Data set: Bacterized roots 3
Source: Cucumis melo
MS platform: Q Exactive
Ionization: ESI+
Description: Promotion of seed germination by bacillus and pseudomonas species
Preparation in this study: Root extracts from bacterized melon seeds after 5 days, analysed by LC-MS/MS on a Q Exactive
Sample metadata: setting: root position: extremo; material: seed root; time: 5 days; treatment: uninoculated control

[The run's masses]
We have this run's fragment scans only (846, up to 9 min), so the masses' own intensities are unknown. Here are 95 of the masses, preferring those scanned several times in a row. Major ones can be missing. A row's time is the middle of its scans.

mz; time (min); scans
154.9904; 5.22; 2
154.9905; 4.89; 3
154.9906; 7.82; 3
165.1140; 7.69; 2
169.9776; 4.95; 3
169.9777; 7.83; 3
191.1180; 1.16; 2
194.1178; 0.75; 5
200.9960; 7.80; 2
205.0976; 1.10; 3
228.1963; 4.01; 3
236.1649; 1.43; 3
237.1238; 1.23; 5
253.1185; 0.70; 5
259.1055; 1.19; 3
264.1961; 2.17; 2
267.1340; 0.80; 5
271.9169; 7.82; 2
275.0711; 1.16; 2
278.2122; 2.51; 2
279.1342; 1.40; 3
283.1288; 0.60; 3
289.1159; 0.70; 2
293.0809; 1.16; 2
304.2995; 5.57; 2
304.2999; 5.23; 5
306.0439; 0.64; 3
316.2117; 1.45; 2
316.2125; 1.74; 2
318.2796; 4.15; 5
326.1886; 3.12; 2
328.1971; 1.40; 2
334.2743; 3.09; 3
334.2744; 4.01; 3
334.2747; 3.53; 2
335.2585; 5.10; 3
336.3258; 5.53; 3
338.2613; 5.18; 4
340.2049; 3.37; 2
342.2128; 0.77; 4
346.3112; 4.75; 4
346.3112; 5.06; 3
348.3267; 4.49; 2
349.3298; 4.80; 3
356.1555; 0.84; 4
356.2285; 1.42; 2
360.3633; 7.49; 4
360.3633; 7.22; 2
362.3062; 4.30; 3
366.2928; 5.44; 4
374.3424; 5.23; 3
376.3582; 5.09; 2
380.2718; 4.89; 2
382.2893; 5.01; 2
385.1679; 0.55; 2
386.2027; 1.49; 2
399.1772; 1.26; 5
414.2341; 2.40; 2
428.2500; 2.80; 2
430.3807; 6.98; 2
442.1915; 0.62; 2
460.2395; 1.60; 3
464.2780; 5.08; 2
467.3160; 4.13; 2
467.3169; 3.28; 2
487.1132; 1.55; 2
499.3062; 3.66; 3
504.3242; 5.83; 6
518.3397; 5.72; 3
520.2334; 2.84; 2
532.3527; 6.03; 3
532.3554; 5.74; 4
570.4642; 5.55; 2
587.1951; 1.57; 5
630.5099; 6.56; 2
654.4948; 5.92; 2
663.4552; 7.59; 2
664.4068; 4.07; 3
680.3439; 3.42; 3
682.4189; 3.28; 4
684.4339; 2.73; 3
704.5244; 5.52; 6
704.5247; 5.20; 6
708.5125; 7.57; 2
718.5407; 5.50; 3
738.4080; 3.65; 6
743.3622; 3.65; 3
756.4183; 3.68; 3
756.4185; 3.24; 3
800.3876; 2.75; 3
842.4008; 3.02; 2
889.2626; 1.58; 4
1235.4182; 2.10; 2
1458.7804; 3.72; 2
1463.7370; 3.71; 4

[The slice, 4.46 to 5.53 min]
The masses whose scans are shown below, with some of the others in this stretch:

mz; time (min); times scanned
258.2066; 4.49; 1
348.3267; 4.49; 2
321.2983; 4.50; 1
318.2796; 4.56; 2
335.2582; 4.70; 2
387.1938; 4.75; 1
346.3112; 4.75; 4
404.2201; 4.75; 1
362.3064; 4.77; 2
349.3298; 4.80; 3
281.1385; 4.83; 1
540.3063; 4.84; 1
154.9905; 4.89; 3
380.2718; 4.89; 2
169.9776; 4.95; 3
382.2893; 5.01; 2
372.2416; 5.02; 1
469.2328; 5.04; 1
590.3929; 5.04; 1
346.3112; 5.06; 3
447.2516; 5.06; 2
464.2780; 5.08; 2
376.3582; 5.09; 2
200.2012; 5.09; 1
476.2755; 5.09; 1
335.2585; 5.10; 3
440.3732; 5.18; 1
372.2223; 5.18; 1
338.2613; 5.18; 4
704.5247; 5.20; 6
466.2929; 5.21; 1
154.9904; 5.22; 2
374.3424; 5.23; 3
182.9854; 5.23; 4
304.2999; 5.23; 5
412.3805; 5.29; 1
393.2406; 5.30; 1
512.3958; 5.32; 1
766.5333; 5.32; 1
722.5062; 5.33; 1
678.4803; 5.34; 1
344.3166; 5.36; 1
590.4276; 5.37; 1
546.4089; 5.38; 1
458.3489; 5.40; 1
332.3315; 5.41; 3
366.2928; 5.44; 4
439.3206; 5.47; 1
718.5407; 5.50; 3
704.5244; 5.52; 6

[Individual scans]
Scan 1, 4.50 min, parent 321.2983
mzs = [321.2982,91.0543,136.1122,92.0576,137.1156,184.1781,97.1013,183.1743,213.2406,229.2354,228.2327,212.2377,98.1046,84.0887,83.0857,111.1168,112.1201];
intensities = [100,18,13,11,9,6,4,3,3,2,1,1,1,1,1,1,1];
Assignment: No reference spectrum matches. No confident formula. By mass alone: 97.1013 C7H13+, 91.0543 C7H7+. Often a marker: 91.0543 (benzyl or tropylium); isomers are possible.

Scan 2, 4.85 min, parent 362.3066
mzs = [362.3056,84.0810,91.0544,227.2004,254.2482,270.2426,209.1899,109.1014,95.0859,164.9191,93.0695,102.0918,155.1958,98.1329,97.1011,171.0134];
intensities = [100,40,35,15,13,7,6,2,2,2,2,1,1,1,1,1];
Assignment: Ion C23H40NO2+, likely [M]+ of C23H40NO2; structure open. Confidence 0.87. Class: Benzene and substituted derivatives.
Fragment ions:
84.0810 = C5H10N+
91.0544 = C7H7+
109.1014 = C8H13+
209.1899 = C14H25O+
227.2004 = C14H27O2+
254.2482 = C16H32NO+
270.2426 = C16H32NO2+
362.3056 = precursor

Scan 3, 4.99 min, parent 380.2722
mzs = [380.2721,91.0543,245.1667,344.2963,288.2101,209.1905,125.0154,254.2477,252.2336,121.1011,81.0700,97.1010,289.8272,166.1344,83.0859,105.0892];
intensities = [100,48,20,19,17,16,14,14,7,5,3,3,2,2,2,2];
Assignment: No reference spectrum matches. No confident formula. Precursor loses HCl to 344.2963. By mass alone: 121.1011 C9H13+, 97.1010 C7H13+, 91.0543 C7H7+, 81.0700 C6H9+. Often a marker: 91.0543 (benzyl or tropylium); isomers are possible.

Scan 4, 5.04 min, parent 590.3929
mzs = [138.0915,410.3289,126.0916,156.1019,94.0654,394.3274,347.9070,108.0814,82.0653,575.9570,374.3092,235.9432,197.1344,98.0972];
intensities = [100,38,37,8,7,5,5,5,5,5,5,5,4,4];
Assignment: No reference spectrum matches. No confident formula. Precursor loses C6H12O6 to 410.3289. By mass alone: 156.1019 C8H14NO2+, 138.0915 C8H12NO+, 126.0916 C7H12NO+, 94.0654 C6H8N+.

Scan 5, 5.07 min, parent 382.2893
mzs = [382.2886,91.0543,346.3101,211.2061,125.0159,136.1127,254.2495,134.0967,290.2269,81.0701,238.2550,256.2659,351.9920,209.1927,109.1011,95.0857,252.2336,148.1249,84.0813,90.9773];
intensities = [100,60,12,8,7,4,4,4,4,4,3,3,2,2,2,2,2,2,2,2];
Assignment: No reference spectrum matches. No confident formula. By mass alone: 136.1127 C9H14N+, 134.0967 C9H12N+, 91.0543 C7H7+, 81.0701 C6H9+. Often a marker: 91.0543 (benzyl or tropylium); isomers are possible.

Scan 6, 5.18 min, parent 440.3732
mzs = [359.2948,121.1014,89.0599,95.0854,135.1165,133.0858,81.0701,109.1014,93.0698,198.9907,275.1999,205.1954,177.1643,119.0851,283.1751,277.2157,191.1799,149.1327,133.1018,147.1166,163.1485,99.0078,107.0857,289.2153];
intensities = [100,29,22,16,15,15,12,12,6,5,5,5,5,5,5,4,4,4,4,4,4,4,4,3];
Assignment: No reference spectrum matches. No confident formula. By mass alone: 135.1165 C10H15+, 133.0858 C6H13O3+, 121.1014 C9H13+, 119.0851 C9H11+, 109.1014 C8H13+, 95.0854 C7H11+, 93.0698 C7H9+, 89.0599 C4H9O2+, 81.0701 C6H9+. Often a marker: 89.0599 (polyethylene glycol unit); isomers are possible.

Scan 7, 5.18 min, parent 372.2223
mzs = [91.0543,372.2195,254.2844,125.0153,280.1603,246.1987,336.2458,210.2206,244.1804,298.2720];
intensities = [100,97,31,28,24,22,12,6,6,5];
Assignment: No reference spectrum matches. No confident formula. Precursor loses HCl to 336.2458. By mass alone: 91.0543 C7H7+. Often a marker: 91.0543 (benzyl or tropylium); isomers are possible.

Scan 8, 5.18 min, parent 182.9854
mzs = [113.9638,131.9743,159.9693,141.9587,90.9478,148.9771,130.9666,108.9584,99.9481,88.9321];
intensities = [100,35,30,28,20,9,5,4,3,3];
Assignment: Likely inorganic or metal-containing ion. Confidence 0.80.

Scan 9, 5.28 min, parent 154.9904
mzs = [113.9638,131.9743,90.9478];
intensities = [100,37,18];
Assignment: Likely inorganic or metal-containing ion. Confidence 0.80.

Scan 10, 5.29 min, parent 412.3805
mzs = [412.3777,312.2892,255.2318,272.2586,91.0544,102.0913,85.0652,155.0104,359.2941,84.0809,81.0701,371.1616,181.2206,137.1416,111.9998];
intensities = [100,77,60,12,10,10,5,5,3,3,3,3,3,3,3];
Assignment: Ion C25H50NO3+, likely [M+H]+ of C25H49NO3; structure open. Confidence 0.89. Class: Fatty Acyls.
Fragment ions:
81.0701 = C6H9+
84.0809 = C5H10N+
85.0652 = C5H9O+
91.0544 = C7H7+
102.0913 = C5H12NO+
255.2318 = C16H31O2+
272.2586 = C16H34NO2+
312.2892 = C19H38NO2+
412.3777 = precursor
Chance of each structure for C25H49NO3 [M+H]+:
CCCCCCCCCCCCCC(=O)OCCN1C(C)(C)CC(O)CC1(C)C (in silico): 0.18
not listed: 0.82

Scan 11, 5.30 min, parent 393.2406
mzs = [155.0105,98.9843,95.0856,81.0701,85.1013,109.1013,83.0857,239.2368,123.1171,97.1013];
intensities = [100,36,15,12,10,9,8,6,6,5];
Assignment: Ion formula C19H38O6P+; adduct and structure open. Confidence 0.99. Class: Glycerophospholipids.
Fragment ions:
81.0701 = C6H9+
83.0857 = C6H11+
85.1013 = C6H13+
95.0856 = C7H11+
97.1013 = C7H13+
98.9843 = H4O4P+
109.1013 = C8H13+
123.1171 = C9H15+
155.0105 = C3H8O5P+
239.2368 = C16H31O+

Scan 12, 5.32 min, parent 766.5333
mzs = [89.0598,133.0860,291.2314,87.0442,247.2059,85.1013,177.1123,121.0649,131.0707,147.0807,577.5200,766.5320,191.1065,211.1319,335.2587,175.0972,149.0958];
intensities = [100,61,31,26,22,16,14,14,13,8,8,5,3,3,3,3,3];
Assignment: [M+NH4]+ of C39H72O13; a weak lead is CCCCCCCCCc1ccc(OCCOCCOCCOCCOCCOCCOCCOCCOCCOCCOCCOCCO)cc1 or something close to it. Confidence 0.52.
Fragment ions:
85.1013 = C6H13+
87.0442 = C4H7O2+
89.0598 = C4H9O2+
121.0649 = C8H9O+
131.0707 = C6H11O3+
133.0860 = C6H13O3+
147.0807 = C10H11O+
177.1123 = C8H17O4+
247.2059 = C17H27O+
291.2314 = C19H31O2+
577.5200 = C37H69O4+
766.5320 = precursor
Chance of each structure for C39H72O13 [M+NH4]+:
CCCCCCCCCc1ccc(OCCOCCOCCOCCOCCOCCOCCOCCOCCOCCOCCOCCO)cc1: 0.33
CCCCCCC(C)(C)c1ccc(OCCOCCOCCOCCOCCOCCOCCOCCOCCOCCOCCOCCO)cc1: 0.04
not listed: 0.63

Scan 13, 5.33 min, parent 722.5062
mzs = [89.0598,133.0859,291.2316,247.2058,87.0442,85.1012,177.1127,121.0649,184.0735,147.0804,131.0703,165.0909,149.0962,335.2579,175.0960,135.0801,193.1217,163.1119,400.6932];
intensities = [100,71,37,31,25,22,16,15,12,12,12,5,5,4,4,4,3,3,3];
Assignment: [M+NH4]+ of C37H68O12; a weak lead is CCCCCCCCCc1ccc(OCCOCCOCCOCCOCCOCCOCCOCCOCCOCCOCCO)cc1 or something close to it. Confidence 0.52. Class: Phenol ethers.
Fragment ions:
85.1012 = C6H13+
87.0442 = C4H7O2+
89.0598 = C4H9O2+
121.0649 = C8H9O+
131.0703 = C6H11O3+
133.0859 = C6H13O3+
147.0804 = C10H11O+
149.0962 = C10H13O+
165.0909 = C10H13O2+
177.1127 = C8H17O4+
247.2058 = C17H27O+
291.2316 = C19H31O2+
335.2579 = C21H35O3+
Chance of each structure for C37H68O12 [M+NH4]+:
CCCCCCCCCc1ccc(OCCOCCOCCOCCOCCOCCOCCOCCOCCOCCOCCO)cc1: 0.37
CCCCCCC(C)(C)c1ccc(OCCOCCOCCOCCOCCOCCOCCOCCOCCOCCOCCO)cc1: 0.11
CCC(C)CCC(CC)c1ccc(OCCOCCOCCOCCOCCOCCOCCOCCOCCOCCOCCO)cc1: 0.06
not listed: 0.46

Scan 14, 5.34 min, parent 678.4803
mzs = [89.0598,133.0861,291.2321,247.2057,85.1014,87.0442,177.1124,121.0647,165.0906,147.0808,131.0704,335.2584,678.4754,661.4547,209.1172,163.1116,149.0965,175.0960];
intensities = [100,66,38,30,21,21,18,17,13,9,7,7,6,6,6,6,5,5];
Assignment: [M+NH4]+ of C35H64O11; a weak lead is CCCCCCCCCc1ccc(OCCOCCOCCOCCOCCOCCOCCOCCOCCOCCO)cc1 or something close to it. Confidence 0.52. Class: Phenol ethers.
Fragment ions:
85.1014 = C6H13+
87.0442 = C4H7O2+
89.0598 = C4H9O2+
121.0647 = C8H9O+
131.0704 = C6H11O3+
133.0861 = C6H13O3+
147.0808 = C10H11O+
149.0965 = C10H13O+
163.1116 = C11H15O+
165.0906 = C10H13O2+
175.0960 = C8H15O4+
177.1124 = C8H17O4+
209.1172 = C12H17O3+
247.2057 = C17H27O+
291.2321 = C19H31O2+
335.2584 = C21H35O3+
661.4547 = C35H65O11+
678.4754 = precursor
Chance of each structure for C35H64O11 [M+NH4]+:
CCCCCCCCCc1ccc(OCCOCCOCCOCCOCCOCCOCCOCCOCCOCCO)cc1: 0.18
CCCCCCC(C)(C)c1ccc(OCCOCCOCCOCCOCCOCCOCCOCCOCCOCCO)cc1: 0.14
CC(C)CC(C)CC(C)c1ccc(OCCOCCOCCOCCOCCOCCOCCOCCOCCOCCO)cc1: 0.06
not listed: 0.62

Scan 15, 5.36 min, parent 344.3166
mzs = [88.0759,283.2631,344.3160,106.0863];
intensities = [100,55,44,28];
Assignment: [M+H]+ of C20H41NO3; a weak lead is N,N-bis(2-hydroxyethyl)hexadecanamide, CCCCCCCCCCCCCCCC(=O)N(CCO)CCO or something close to it. Confidence 0.65. Class: Fatty Acyls.
Fragment ions:
88.0759 = C4H10NO+
106.0863 = C4H12NO2+
283.2631 = C18H35O2+
344.3160 = precursor

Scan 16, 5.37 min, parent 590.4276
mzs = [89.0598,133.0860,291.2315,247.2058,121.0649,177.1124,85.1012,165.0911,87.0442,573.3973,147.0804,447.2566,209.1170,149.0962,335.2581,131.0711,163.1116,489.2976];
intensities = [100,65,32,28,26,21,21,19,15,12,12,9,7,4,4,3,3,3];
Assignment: [M+NH4]+ of C31H56O9; a weak lead is CCCCCCCCCc1ccc(OCCOCCOCCOCCOCCOCCOCCOCCO)cc1 or something close to it. Confidence 0.52. Class: Phenol ethers.
Fragment ions:
85.1012 = C6H13+
87.0442 = C4H7O2+
121.0649 = C8H9O+
147.0804 = C10H11O+
165.0911 = C10H13O2+
209.1170 = C12H17O3+
247.2058 = C17H27O+
291.2315 = C19H31O2+
Chance of each structure for C31H56O9 [M+NH4]+:
CCCCCCCCCc1ccc(OCCOCCOCCOCCOCCOCCOCCOCCO)cc1: 0.30
CCCCCCC(C)(C)c1ccc(OCCOCCOCCOCCOCCOCCOCCOCCO)cc1: 0.20
not listed: 0.50

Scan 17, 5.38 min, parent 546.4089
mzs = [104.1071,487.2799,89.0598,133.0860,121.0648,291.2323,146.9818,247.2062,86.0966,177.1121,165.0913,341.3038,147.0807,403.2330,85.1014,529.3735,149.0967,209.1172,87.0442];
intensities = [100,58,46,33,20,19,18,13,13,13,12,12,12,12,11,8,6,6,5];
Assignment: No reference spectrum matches. No confident formula. By mass alone: 165.0913 C10H13O2+, 149.0967 C10H13O+, 133.0860 C6H13O3+, 121.0648 C8H9O+, 104.1071 C5H14NO+, 89.0598 C4H9O2+, 86.0966 C5H12N+, 85.1014 C6H13+. Often a marker: 133.0860 (polyethylene glycol unit), 104.1071 (choline), 89.0598 (polyethylene glycol unit); isomers are possible.

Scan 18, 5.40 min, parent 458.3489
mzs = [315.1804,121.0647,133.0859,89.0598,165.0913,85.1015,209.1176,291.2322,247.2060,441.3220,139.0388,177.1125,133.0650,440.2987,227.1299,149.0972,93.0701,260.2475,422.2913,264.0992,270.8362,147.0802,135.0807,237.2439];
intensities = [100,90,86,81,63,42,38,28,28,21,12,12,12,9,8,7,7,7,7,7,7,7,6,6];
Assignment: Ion C25H48NO6+, likely [M+NH4]+ of C25H44O6; structure open. Confidence 0.99. Class: Benzene and substituted derivatives.
Fragment ions:
85.1015 = C6H13+
93.0701 = C7H9+
121.0647 = C8H9O+
133.0650 = C9H9O+
135.0807 = C9H11O+
139.0388 = C7H7O3+
147.0802 = C10H11O+
149.0972 = C10H13O+
165.0913 = C10H13O2+
209.1176 = C12H17O3+
247.2060 = C17H27O+
315.1804 = C16H27O6+
441.3220 = C25H45O6+
Chance of each structure for C25H44O6 [M+NH4]+:
CCCCCCC(C)(C)c1ccc(OCCOCCOCCOCCOCCO)cc1: 0.28
CCCCCCCCCc1ccc(OCCOCCOCCOCCOCCO)cc1: 0.14
not listed: 0.58

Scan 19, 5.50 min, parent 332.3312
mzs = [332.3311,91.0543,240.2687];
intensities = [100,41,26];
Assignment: [M]+ of C23H42N; probably Benzyl-dimethyl-tetradecylammonium, CCCCCCCCCCCCCC[N+](C)(C)Cc1ccccc1 or a near isomer. Confidence 0.86. Class: Benzene and substituted derivatives.
Fragment ions:
91.0543 = C7H7+
240.2687 = C16H34N+
332.3311 = precursor

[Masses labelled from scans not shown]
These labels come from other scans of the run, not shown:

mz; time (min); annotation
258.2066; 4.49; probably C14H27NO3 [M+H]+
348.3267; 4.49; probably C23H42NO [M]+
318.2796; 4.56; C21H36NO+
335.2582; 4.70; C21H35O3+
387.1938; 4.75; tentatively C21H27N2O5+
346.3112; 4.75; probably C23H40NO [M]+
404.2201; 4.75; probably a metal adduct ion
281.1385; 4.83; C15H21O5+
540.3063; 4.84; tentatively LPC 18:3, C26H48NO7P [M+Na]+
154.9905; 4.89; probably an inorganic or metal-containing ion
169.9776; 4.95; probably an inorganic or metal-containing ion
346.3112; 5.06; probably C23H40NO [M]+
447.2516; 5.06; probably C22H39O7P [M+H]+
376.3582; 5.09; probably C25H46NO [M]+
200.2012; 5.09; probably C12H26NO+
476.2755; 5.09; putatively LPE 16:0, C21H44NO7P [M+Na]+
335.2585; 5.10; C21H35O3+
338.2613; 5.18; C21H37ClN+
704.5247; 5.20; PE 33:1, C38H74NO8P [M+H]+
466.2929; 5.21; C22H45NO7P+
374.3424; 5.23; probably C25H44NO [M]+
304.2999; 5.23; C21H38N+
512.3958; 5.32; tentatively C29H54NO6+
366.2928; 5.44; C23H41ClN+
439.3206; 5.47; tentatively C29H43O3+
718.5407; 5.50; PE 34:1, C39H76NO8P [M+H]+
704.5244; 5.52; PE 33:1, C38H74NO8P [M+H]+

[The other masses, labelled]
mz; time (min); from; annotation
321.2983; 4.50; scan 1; unknown
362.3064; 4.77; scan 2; probably C23H40NO2 [M]+
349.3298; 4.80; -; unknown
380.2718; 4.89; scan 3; unknown
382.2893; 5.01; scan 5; unknown
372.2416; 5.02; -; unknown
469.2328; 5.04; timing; probably [M+Na]+ of the molecule that gives 447.2516 (C22H39O7P)
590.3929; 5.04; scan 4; unknown
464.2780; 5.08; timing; probably [M+NH4]+ of the molecule that gives 447.2516 (C22H39O7P)
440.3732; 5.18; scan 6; unknown
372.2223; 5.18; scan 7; unknown
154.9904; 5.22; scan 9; probably an inorganic or metal-containing ion
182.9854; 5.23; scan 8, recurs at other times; probably an inorganic or metal-containing ion (perhaps background, or a peak's tail)
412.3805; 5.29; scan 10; probably C25H49NO3 [M+H]+
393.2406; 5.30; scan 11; C19H38O6P+
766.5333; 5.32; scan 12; tentatively CCCCCCCCCc1ccc(OCCOCCOCCOCCOCCOCCOCCOCCOCCOCCOCCOCCO)cc1 or an isomer, C39H72O13 [M+NH4]+, usually a lab contaminant
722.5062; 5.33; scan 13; tentatively CCCCCCCCCc1ccc(OCCOCCOCCOCCOCCOCCOCCOCCOCCOCCOCCO)cc1 or an isomer, C37H68O12 [M+NH4]+, usually a lab contaminant
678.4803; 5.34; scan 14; tentatively CCCCCCCCCc1ccc(OCCOCCOCCOCCOCCOCCOCCOCCOCCOCCO)cc1 or an isomer, C35H64O11 [M+NH4]+, usually a lab contaminant
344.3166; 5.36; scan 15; tentatively N,N-bis(2-hydroxyethyl)hexadecanamide or an isomer, C20H41NO3 [M+H]+, usually a lab contaminant
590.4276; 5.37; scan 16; tentatively CCCCCCCCCc1ccc(OCCOCCOCCOCCOCCOCCOCCOCCO)cc1 or an isomer, C31H56O9 [M+NH4]+, usually a lab contaminant
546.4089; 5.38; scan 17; unknown
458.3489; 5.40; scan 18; probably C25H44O6 [M+NH4]+
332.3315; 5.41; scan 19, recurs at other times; likely Benzyl-dimethyl-tetradecylammonium or an isomer, C23H42N [M]+, usually a lab contaminant (perhaps background, or a peak's tail)

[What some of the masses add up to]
- At 5.06 min, 3 masses probably come from one molecule, C22H39O7P: 447.2516 [M+H]+, 469.2328 [M+Na]+ and 464.2780 [M+NH4]+.